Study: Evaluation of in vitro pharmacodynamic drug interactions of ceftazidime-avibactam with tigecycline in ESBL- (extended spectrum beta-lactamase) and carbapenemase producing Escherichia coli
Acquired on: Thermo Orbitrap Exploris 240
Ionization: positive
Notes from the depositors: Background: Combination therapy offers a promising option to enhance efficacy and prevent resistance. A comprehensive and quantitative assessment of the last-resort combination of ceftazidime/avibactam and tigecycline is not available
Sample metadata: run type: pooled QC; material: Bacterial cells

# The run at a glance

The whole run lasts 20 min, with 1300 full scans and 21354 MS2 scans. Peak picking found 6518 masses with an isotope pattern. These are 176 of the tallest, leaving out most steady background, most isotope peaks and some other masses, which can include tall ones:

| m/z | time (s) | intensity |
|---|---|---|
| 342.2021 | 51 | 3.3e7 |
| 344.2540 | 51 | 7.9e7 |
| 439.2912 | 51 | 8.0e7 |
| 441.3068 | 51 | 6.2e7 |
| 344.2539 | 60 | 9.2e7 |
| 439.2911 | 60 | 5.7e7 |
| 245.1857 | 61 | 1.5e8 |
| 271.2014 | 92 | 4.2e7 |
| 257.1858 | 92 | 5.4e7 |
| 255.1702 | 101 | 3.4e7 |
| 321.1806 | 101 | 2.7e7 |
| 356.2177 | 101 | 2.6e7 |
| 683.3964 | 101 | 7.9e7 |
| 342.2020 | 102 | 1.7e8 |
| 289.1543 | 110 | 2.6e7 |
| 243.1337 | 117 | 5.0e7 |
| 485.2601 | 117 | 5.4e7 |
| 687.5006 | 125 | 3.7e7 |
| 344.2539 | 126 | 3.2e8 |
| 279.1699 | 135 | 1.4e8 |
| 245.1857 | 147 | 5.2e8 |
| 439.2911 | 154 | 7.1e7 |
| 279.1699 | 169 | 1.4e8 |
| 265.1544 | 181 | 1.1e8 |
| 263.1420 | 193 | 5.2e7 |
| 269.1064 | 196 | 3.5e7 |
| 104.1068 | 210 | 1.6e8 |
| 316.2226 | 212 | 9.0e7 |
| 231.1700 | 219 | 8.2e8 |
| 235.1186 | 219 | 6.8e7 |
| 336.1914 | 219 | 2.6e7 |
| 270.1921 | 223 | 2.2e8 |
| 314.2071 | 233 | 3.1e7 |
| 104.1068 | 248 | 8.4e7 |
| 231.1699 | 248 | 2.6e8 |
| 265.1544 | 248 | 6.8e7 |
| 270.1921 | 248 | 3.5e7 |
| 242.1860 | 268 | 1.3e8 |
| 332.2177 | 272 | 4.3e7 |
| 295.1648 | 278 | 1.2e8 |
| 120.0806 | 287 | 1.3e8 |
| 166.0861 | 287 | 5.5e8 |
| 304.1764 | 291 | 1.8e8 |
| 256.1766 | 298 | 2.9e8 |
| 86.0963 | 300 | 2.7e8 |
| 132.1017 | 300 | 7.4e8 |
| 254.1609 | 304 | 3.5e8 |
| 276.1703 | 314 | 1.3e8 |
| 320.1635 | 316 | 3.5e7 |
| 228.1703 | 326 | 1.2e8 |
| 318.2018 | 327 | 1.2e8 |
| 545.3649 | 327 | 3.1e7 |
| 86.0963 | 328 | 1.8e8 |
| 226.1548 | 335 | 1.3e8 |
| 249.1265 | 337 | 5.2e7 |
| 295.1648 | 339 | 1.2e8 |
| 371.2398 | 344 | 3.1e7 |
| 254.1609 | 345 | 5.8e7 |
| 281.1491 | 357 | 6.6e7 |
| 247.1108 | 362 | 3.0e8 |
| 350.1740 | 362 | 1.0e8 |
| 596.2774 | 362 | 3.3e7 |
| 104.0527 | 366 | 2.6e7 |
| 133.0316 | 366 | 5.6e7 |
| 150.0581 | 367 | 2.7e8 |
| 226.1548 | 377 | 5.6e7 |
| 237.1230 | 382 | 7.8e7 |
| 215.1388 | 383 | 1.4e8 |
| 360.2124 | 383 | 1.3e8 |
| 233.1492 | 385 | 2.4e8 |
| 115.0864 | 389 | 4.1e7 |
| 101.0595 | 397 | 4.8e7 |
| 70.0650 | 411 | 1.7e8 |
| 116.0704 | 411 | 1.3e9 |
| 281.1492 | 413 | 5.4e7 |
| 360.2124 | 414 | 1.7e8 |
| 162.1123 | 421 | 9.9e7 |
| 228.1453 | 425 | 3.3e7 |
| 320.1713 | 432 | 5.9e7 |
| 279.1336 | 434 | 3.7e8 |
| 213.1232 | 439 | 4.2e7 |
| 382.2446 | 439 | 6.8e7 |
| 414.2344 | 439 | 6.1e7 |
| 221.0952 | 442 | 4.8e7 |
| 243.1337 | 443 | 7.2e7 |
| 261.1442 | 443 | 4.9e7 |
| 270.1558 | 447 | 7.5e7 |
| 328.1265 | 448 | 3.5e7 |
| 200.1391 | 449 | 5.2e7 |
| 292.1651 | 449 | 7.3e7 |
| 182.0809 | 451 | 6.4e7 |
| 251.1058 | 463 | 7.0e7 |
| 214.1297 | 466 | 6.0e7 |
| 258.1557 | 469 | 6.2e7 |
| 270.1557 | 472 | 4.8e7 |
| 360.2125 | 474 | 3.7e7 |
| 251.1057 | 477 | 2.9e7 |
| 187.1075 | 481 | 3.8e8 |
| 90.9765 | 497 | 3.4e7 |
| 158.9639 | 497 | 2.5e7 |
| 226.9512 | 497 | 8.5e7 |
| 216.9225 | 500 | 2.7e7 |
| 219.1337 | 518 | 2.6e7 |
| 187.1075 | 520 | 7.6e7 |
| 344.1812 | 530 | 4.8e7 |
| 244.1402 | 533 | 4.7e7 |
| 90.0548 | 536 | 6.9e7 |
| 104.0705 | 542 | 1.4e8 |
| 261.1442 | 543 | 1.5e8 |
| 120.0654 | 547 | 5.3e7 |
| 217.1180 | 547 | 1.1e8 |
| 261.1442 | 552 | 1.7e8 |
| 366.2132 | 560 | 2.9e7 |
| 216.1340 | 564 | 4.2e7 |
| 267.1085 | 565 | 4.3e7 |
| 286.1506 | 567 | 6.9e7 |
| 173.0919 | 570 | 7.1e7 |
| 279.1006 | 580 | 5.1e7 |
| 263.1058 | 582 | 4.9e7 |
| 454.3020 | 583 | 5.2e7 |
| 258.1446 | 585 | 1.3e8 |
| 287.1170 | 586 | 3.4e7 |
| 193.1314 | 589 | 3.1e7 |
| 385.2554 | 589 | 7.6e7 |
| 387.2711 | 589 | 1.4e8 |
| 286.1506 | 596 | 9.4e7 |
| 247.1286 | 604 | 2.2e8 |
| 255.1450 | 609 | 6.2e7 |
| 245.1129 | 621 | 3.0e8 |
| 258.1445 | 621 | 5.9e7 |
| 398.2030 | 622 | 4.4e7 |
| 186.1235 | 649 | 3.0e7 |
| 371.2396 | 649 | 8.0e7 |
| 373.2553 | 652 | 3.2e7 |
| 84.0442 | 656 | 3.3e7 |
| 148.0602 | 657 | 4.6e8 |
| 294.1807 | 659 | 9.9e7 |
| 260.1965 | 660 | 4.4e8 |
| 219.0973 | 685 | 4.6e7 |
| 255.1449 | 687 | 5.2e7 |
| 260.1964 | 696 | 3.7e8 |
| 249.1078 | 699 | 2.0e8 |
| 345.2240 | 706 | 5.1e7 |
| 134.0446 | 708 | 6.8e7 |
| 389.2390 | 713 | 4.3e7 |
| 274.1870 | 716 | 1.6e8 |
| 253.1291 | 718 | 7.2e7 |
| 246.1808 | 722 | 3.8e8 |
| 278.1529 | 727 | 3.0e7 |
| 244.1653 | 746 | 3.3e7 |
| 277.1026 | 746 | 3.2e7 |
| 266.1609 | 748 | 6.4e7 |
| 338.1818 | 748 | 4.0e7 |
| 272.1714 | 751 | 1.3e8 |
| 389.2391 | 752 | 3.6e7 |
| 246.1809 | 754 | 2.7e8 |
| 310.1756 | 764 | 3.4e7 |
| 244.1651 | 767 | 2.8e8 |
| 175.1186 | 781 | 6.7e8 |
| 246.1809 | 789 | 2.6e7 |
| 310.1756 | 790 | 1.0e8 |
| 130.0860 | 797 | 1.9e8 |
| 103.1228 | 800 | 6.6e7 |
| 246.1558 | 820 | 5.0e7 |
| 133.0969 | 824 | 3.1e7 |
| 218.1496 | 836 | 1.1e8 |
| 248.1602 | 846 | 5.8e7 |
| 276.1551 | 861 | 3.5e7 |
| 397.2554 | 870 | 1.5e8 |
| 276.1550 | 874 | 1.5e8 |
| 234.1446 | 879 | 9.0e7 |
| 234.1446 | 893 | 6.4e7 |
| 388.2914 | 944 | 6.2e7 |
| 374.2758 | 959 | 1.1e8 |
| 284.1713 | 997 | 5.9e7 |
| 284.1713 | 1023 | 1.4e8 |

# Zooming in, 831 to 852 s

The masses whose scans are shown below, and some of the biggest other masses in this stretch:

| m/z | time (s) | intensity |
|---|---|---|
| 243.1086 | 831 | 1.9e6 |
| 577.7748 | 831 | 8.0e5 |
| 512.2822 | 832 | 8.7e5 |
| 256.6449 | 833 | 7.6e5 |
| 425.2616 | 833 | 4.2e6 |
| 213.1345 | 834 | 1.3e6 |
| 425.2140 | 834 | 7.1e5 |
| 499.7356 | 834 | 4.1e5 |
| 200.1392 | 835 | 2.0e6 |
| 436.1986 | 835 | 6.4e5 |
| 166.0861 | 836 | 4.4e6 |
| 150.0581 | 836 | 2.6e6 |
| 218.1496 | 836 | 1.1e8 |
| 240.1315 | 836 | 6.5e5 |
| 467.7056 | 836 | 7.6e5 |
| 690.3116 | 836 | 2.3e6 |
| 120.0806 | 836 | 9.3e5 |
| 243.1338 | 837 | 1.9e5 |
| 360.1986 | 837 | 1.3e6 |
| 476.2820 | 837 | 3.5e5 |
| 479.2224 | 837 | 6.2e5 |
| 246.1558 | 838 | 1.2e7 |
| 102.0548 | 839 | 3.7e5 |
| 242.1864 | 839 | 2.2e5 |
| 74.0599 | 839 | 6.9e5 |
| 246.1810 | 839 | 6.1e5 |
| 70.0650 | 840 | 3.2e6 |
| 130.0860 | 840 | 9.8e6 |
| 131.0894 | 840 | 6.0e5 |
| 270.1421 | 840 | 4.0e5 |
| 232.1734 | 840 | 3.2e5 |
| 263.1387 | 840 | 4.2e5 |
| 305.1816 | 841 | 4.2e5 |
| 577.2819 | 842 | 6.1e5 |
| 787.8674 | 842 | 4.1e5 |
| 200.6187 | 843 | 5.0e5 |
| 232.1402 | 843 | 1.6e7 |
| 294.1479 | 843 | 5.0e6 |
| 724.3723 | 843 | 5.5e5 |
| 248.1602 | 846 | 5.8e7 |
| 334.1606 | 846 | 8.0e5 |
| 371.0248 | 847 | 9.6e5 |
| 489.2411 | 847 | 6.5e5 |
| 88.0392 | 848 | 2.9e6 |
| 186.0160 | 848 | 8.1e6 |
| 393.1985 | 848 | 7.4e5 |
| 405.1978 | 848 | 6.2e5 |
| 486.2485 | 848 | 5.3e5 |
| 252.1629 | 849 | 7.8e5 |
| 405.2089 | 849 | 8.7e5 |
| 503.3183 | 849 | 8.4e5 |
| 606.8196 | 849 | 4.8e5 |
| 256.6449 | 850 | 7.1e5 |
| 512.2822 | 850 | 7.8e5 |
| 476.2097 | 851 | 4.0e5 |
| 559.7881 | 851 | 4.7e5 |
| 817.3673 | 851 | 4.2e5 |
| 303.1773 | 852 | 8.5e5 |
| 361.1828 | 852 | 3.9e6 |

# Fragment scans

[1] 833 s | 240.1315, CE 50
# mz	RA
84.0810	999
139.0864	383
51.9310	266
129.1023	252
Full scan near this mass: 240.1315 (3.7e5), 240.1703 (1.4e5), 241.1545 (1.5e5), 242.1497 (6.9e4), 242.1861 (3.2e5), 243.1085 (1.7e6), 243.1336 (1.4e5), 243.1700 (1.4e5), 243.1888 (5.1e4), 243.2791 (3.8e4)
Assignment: Ion C9H19N3NaO3+, likely [M+Na]+ of C9H19N3O3; structure open. This ion alone may not settle the call.
Peaks:
  139.0864 = C7H11N2O+
  129.1023 = C6H13N2O+
  84.0810 = C5H10N+

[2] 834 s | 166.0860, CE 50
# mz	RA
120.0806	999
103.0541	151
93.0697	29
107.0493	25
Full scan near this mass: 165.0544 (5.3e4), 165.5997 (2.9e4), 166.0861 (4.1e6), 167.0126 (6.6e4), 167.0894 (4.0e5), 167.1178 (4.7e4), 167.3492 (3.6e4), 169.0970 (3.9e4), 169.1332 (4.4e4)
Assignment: [M+H]+, C9H11NO2, NC(Cc1ccccc1)C(=O)O, Phenylalanine [level 2]. Compound class: Organic acids and derivatives / Carboxylic acids and derivatives.
Peaks:
  120.0806 = C8H10N+ (loss of CH2O2)
  107.0493 = C7H7O+ (loss of C2H5NO)
  103.0541 = C8H7+ (loss of CH5NO2)
  93.0697 = C7H9+ (loss of C2H3NO2)

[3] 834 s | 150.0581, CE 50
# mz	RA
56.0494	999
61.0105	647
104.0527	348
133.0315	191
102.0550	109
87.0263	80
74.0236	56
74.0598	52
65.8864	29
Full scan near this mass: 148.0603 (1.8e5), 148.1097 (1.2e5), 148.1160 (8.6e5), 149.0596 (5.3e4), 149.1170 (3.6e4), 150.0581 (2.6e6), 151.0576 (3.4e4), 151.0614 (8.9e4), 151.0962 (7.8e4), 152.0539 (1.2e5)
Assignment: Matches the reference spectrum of Methionine. Formula C5H11NO2S, ion [M+H]+, structure CSCCC(N)C(=O)O. Class: Organic acids and derivatives > Carboxylic acids and derivatives.
Peaks:
  133.0315 = C5H9O2S+ (loss of NH3)
  104.0527 = C4H10NS+ (loss of CH2O2)
  102.0550 = C4H8NO2+ (loss of CH4S)
  87.0263 = C4H7S+ (loss of CH5NO2)
  74.0598 = C3H8NO+ (loss of C2H4OS)
  74.0236 = C2H4NO2+ (loss of C3H8S)
  61.0105 = C2H5S+ (loss of C3H7NO2)
  56.0494 = C3H6N+ (loss of C2H6O2S)

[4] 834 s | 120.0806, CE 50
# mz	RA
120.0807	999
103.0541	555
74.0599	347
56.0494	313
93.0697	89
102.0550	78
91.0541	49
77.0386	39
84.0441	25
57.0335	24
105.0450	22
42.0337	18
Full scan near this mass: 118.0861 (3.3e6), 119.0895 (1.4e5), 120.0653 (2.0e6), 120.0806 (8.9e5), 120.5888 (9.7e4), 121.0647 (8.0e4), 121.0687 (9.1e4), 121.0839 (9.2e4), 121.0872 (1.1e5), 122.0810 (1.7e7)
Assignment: Composition C8H10N+; not identified further. May be an in-source fragment.
Peaks:
  120.0807 = C8H10N+ precursor
  103.0541 = C8H7+ (loss of NH3)
  93.0697 = C7H9+ (loss of HCN)
  91.0541 = C7H7+ (loss of CH3N)
  77.0386 = C6H5+ (loss of C2H5N)
  56.0494 = C3H6N+ (loss of C5H4)

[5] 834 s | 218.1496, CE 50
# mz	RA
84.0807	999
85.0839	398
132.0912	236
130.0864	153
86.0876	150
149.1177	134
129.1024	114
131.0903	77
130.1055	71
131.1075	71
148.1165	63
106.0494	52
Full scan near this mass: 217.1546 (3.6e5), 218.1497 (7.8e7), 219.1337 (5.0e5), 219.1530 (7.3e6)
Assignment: Elutes with scan 1, and the two masses fit one molecule, C9H19N3O3, as [M+Na]+ there and [M+H]+ here. The ion is then C9H20N3O3+.
Peaks:
  149.1177 = C7H17O3+ (loss of C2H3N3)
  131.1075 = C7H15O2+ (loss of C2H5N3O)
  130.0864 = C6H12NO2+ (loss of C3H8N2O)
  129.1024 = C6H13N2O+ (loss of C3H7NO2)
  106.0494 = C3H8NO3+
  84.0807 = C5H10N+

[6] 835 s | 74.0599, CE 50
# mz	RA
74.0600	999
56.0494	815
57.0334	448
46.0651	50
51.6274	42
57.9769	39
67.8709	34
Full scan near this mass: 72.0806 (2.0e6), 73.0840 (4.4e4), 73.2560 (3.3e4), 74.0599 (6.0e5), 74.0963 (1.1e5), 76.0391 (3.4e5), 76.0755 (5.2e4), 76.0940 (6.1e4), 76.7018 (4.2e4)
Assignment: Ion C3H8NO+, likely [M+H]+ of C3H7NO; structure open.
Peaks:
  74.0600 = C3H8NO+ precursor
  57.0334 = C3H5O+ (loss of NH3)
  56.0494 = C3H6N+ (loss of H2O)
  46.0651 = C2H8N+ (loss of CO)
Possible structures for C3H7NO [M+H]+ (probability):
  Aminoacetone, CC(=O)CN 0.39
  Propanamide, CCC(N)=O 0.09
  2-aminoprop-2-en-1-ol, C=C(N)CO 0.03
  other 0.49

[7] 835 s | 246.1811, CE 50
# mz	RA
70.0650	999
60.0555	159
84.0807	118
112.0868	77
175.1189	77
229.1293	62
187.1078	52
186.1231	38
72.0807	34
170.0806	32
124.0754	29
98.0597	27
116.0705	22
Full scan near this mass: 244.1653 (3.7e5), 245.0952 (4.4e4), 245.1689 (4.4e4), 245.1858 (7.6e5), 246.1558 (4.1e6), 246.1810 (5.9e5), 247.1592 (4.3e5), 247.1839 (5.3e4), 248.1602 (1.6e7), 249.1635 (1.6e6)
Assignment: Composition C11H24N3O3+; not identified further. Likely class: Carboxylic acids and derivatives.
Peaks:
  187.1078 = C8H15N2O3+ (loss of C3H9N)
  112.0868 = C5H10N3+
  84.0807 = C5H10N+
  70.0650 = C4H8N+

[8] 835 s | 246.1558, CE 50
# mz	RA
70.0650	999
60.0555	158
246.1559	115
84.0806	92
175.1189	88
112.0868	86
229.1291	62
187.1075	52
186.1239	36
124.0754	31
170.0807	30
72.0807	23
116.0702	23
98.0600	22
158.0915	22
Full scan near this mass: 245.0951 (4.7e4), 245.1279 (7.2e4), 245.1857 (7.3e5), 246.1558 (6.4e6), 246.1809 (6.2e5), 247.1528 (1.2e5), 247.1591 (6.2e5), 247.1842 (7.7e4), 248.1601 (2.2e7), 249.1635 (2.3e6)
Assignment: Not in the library, but it fragments like 2-(2-amino-5-carbamimidamidopentanamido)-3-methylpentanoic acid (CCC(C)C(NC(=O)C(N)CCCN=C(N)N)C(=O)O) offset by -42.0470 = -C3H6. So [M+H]+ of C9H19N5O3. The link is tentative.
Peaks:
  246.1559 = C9H20N5O3+ precursor
  229.1291 = C9H17N4O3+ (loss of NH3)
  187.1075 = C8H15N2O3+ (loss of CH5N3)
  186.1239 = C8H16N3O2+ (loss of CH4N2O)
  175.1189 = C6H15N4O2+ (loss of C3H5NO)
  158.0915 = C6H12N3O2+ (loss of C3H8N2O)
  116.0702 = C5H10NO2+
  112.0868 = C5H10N3+
  98.0600 = C5H8NO+
  84.0806 = C5H10N+
  72.0807 = C4H10N+
  70.0650 = C4H8N+

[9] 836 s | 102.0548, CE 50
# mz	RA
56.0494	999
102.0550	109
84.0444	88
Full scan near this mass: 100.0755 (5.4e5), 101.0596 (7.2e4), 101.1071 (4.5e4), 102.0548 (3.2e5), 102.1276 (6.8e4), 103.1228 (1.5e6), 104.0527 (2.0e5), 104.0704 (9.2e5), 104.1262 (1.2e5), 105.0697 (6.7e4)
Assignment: Composition C4H8NO2+; not identified further. May be an in-source fragment.
Peaks:
  102.0550 = C4H8NO2+ precursor
  84.0444 = C4H6NO+ (loss of H2O)
  56.0494 = C3H6N+ (loss of CH2O2)

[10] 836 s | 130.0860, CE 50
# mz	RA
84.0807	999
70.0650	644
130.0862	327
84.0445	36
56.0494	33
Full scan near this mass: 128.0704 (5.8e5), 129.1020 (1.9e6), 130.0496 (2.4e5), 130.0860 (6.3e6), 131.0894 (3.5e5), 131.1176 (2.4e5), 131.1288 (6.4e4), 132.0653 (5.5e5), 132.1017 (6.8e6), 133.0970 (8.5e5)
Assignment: Composition C6H12NO2+; not identified further. Likely class: Carboxylic acids and derivatives. May be an in-source fragment.
Peaks:
  130.0862 = C6H12NO2+ precursor
  84.0807 = C5H10N+ (loss of CH2O2)
  70.0650 = C4H8N+ (loss of C2H4O2)

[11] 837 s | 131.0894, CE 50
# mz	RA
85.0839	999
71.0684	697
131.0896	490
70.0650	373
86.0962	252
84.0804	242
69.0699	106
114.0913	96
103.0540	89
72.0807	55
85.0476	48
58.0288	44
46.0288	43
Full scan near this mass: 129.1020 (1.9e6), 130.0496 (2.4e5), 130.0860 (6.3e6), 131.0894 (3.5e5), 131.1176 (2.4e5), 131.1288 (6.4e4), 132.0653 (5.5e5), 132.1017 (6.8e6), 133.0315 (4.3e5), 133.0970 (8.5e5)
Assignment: Composition C6H12NO2+; not identified further. The selected precursor is its M+1 isotope peak.

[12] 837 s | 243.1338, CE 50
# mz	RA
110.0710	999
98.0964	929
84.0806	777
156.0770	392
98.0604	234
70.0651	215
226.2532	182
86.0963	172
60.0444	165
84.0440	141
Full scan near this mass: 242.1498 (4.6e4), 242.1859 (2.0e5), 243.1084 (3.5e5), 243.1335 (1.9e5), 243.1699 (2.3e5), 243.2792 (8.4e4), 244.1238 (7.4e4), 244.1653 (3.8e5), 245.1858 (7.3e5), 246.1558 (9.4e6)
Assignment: Composition C11H19N2O4+; not identified further. A better scan would help confirm this. The spectrum may be mixed.
Peaks:
  98.0964 = C6H12N+
  98.0604 = C5H8NO+
  86.0963 = C5H12N+
  84.0806 = C5H10N+
  84.0440 = C4H6NO+
  70.0651 = C4H8N+
  60.0444 = C2H6NO+

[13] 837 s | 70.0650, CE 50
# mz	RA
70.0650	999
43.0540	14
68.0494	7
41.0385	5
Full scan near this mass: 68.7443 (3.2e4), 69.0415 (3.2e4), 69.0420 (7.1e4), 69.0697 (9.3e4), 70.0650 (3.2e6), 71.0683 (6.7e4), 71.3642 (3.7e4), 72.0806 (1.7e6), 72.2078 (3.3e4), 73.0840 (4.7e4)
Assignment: Composition C4H8N+; not identified further. May be an in-source fragment.
Peaks:
  70.0650 = C4H8N+ precursor
  43.0540 = C3H7+ (loss of HCN)
  41.0385 = C3H5+ (loss of CH3N)

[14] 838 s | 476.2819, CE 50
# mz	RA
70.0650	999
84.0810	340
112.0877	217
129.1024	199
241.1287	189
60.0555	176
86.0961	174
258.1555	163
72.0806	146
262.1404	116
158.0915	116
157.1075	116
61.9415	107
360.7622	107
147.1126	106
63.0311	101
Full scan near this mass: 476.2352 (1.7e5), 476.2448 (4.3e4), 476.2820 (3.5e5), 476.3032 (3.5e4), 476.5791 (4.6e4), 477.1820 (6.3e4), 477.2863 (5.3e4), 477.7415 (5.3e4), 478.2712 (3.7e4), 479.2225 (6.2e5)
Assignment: Tentative composition C19H38N7O7+.
Peaks:
  262.1404 = C10H20N3O5+
  258.1555 = C10H20N5O3+
  158.0915 = C6H12N3O2+
  157.1075 = C6H13N4O+
  147.1126 = C6H15N2O2+
  129.1024 = C6H13N2O+
  112.0877 = C5H10N3+
  86.0961 = C5H12N+
  84.0810 = C5H10N+
  72.0806 = C4H10N+
  70.0650 = C4H8N+

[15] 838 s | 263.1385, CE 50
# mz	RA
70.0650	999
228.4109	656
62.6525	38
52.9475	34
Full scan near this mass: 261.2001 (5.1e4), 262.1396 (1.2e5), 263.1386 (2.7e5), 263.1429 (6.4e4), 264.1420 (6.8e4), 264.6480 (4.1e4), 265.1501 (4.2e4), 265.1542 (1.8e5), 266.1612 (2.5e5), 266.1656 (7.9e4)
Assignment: Ion C14H19N2O3+, likely [M+H]+ of C14H18N2O3; structure open. A better scan would help confirm this.
Peaks:
  70.0650 = C4H8N+

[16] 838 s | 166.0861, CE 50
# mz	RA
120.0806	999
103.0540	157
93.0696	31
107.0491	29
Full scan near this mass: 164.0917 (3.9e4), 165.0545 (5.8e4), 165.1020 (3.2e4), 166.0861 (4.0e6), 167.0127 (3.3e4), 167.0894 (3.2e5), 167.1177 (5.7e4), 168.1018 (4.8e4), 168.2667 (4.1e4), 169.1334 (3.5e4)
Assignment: Phenylalanine, C9H11NO2, [M+H]+, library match (level 2). SMILES NC(Cc1ccccc1)C(=O)O. (Carboxylic acids and derivatives).
Peaks:
  120.0806 = C8H10N+ (loss of CH2O2)
  107.0491 = C7H7O+ (loss of C2H5NO)
  103.0540 = C8H7+ (loss of CH5NO2)
  93.0696 = C7H9+ (loss of C2H3NO2)

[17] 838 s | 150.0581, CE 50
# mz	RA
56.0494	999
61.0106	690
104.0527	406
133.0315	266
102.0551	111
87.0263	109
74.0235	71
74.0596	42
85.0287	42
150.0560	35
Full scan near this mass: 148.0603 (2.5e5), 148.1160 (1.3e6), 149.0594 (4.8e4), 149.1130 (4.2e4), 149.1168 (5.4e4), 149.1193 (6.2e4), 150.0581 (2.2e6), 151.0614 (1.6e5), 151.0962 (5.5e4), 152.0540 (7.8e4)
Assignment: C5H11NO2S, seen as [M+H]+. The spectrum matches Methionine, CSCCC(N)C(=O)O (MSI level 2). (Organic acids and derivatives / Carboxylic acids and derivatives).
Peaks:
  133.0315 = C5H9O2S+ (loss of NH3)
  104.0527 = C4H10NS+ (loss of CH2O2)
  102.0551 = C4H8NO2+ (loss of CH4S)
  87.0263 = C4H7S+ (loss of CH5NO2)
  85.0287 = C4H5O2+
  74.0596 = C3H8NO+ (loss of C2H4OS)
  74.0235 = C2H4NO2+ (loss of C3H8S)
  61.0106 = C2H5S+ (loss of C3H7NO2)
  56.0494 = C3H6N+ (loss of C2H6O2S)

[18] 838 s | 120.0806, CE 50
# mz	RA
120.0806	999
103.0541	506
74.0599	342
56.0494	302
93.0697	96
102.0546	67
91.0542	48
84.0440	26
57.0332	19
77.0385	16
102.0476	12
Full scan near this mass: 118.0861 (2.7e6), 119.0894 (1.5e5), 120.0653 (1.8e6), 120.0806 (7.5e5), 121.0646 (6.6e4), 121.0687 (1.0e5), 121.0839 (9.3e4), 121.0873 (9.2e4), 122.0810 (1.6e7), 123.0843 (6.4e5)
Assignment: Composition C8H10N+; not identified further. May be an in-source fragment.
Peaks:
  120.0806 = C8H10N+ precursor
  103.0541 = C8H7+ (loss of NH3)
  93.0697 = C7H9+ (loss of HCN)
  91.0542 = C7H7+ (loss of CH3N)
  56.0494 = C3H6N+ (loss of C5H4)

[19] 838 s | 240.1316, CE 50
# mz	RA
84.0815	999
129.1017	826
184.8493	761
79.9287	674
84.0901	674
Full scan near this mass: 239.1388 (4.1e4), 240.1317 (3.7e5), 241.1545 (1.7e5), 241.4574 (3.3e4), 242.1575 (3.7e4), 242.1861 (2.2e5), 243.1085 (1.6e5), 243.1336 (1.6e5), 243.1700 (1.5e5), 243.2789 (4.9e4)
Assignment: Composition C9H19N3NaO3+; not identified further. This ion alone may not settle the call. Some main peaks are unassigned, so the spectrum may be mixed.

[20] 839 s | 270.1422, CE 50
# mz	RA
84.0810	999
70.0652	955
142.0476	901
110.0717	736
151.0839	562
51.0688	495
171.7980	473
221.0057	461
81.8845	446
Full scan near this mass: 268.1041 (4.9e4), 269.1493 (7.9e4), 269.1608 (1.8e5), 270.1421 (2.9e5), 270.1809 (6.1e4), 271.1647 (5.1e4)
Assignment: Tentative composition C10H21N3NaO4+. Likely class: Carboxylic acids and derivatives. A better scan would help confirm this.
Peaks:
  151.0839 = C6H12N2NaO+
  142.0476 = C4H9NNaO3+
  110.0717 = C5H8N3+
  84.0810 = C5H10N+
  70.0652 = C4H8N+
Possible structures for C10H21N3O4 [M+Na]+ (probability):
  Lysyl threonine, CC(O)C(NC(=O)C(N)CCCCN)C(=O)O 0.10
  other 0.90

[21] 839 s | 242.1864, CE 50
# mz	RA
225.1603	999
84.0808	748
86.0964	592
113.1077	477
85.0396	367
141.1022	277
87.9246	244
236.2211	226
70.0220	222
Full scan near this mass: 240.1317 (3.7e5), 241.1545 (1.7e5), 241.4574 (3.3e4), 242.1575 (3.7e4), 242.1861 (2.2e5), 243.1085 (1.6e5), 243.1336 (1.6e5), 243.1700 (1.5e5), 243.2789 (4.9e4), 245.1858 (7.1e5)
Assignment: Ion C12H24N3O2+, likely [M+H]+ of C12H23N3O2; structure open.
Peaks:
  225.1603 = C12H21N2O2+ (loss of NH3)
  141.1022 = C7H13N2O+
  113.1077 = C6H13N2+
  86.0964 = C5H12N+
  85.0396 = C3H5N2O+
  84.0808 = C5H10N+
Possible structures for C12H23N3O2 [M+H]+ (probability):
  3-(4-aminobutyl)-6-(2-methylpropyl)piperazine-2,5-dione, CC(C)CC1NC(=O)C(CCCCN)NC1=O 0.34
  3-(4-aminobutyl)-6-[(2S)-butan-2-yl]piperazine-2,5-dione, CCC(C)C1NC(=O)C(CCCCN)NC1=O (in silico) 0.12
  other 0.54

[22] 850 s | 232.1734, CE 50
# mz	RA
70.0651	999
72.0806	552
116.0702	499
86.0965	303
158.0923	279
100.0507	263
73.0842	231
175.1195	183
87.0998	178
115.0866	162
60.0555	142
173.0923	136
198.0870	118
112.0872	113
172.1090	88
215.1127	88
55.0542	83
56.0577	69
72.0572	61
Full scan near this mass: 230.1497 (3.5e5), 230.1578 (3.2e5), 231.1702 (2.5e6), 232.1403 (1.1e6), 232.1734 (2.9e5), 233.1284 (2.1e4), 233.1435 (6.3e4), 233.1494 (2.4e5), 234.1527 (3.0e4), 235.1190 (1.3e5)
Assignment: Ion C11H23N2O3+, likely [M+H]+ of C11H22N2O3; structure open. Likely class: Carboxylic acids and derivatives. The selected precursor is its M+1 isotope peak. The spectrum may be mixed.

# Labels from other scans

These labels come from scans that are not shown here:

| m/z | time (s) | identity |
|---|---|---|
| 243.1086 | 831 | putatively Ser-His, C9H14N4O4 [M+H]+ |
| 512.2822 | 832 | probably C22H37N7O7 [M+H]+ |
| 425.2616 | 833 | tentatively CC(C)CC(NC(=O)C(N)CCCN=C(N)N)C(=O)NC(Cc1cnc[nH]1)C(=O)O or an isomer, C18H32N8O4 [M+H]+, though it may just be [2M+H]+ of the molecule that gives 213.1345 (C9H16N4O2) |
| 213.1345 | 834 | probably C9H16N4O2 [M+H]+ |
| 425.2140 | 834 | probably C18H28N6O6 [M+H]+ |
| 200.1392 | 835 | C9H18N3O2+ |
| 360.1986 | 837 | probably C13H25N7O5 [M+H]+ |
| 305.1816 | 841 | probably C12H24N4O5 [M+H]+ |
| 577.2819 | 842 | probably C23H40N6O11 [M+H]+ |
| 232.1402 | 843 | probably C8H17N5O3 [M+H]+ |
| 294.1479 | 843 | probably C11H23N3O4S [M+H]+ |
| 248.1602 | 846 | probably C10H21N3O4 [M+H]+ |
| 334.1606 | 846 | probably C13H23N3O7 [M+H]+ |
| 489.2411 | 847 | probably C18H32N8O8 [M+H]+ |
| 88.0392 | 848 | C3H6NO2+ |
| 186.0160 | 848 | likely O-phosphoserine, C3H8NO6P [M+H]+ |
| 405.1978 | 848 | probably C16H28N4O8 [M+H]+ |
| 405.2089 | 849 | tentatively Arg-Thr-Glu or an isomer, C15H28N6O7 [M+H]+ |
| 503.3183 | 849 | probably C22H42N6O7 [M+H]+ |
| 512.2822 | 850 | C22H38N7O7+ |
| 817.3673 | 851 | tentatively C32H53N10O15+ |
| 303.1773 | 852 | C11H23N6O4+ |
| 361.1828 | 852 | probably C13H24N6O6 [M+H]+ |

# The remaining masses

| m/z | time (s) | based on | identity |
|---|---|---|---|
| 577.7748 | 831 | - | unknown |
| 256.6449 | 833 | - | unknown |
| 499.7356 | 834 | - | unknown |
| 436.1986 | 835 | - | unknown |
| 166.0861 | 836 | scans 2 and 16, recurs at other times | putatively Phenylalanine, C9H11NO2 [M+H]+ (perhaps background, or a peak's tail) |
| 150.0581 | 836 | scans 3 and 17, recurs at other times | putatively Methionine, C5H11NO2S [M+H]+ (perhaps background, or a peak's tail) |
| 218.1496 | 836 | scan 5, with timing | probably [M+H]+ of the molecule that gives 240.1315 (C9H19N3O3) |
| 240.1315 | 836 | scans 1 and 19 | probably C9H19N3O3 [M+Na]+ |
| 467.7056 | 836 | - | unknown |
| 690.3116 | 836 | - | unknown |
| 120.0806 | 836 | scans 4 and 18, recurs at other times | C8H10N+ (perhaps background, or a peak's tail) |
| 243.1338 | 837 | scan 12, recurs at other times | probably C11H19N2O4+ (the spectrum may be mixed) (perhaps background, or a peak's tail) |
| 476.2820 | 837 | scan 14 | tentatively C19H38N7O7+ |
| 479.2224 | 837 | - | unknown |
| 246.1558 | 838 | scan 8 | probably C9H19N5O3 [M+H]+ |
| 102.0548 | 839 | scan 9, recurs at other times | C4H8NO2+ (perhaps background, or a peak's tail) |
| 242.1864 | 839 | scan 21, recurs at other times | probably C12H23N3O2 [M+H]+ (perhaps background, or a peak's tail) |
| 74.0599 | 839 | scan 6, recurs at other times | probably C3H7NO [M+H]+ (perhaps background, or a peak's tail) |
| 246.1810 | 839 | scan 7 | C11H24N3O3+ |
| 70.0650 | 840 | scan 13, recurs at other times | C4H8N+ (perhaps background, or a peak's tail) |
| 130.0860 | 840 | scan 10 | C6H12NO2+ |
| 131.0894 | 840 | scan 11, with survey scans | probably an isotope peak of 130.0860 |
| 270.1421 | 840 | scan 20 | tentatively C10H21N3NaO4+ |
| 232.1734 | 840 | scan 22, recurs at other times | perhaps an isotope peak of C11H23N2O3+ (perhaps background, or a peak's tail) |
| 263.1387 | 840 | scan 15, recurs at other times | probably C14H18N2O3 [M+H]+ (perhaps background, or a peak's tail) |
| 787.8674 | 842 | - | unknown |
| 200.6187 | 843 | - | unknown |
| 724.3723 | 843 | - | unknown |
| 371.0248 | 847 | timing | probably [2M+H]+ of the molecule that gives 186.0160 (likely O-phosphoserine) |
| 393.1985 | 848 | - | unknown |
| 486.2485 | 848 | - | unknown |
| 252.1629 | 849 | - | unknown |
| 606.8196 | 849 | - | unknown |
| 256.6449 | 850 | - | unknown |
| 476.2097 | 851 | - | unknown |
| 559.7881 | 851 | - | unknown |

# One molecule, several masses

- At 836 s, 2 masses probably come from one molecule, C9H19N3O3: 240.1315 [M+Na]+ and 218.1496 [M+H]+.
- At 848 s, 2 masses probably come from one molecule, likely O-phosphoserine (C3H8NO6P): 186.0160 [M+H]+ and 371.0248 [2M+H]+.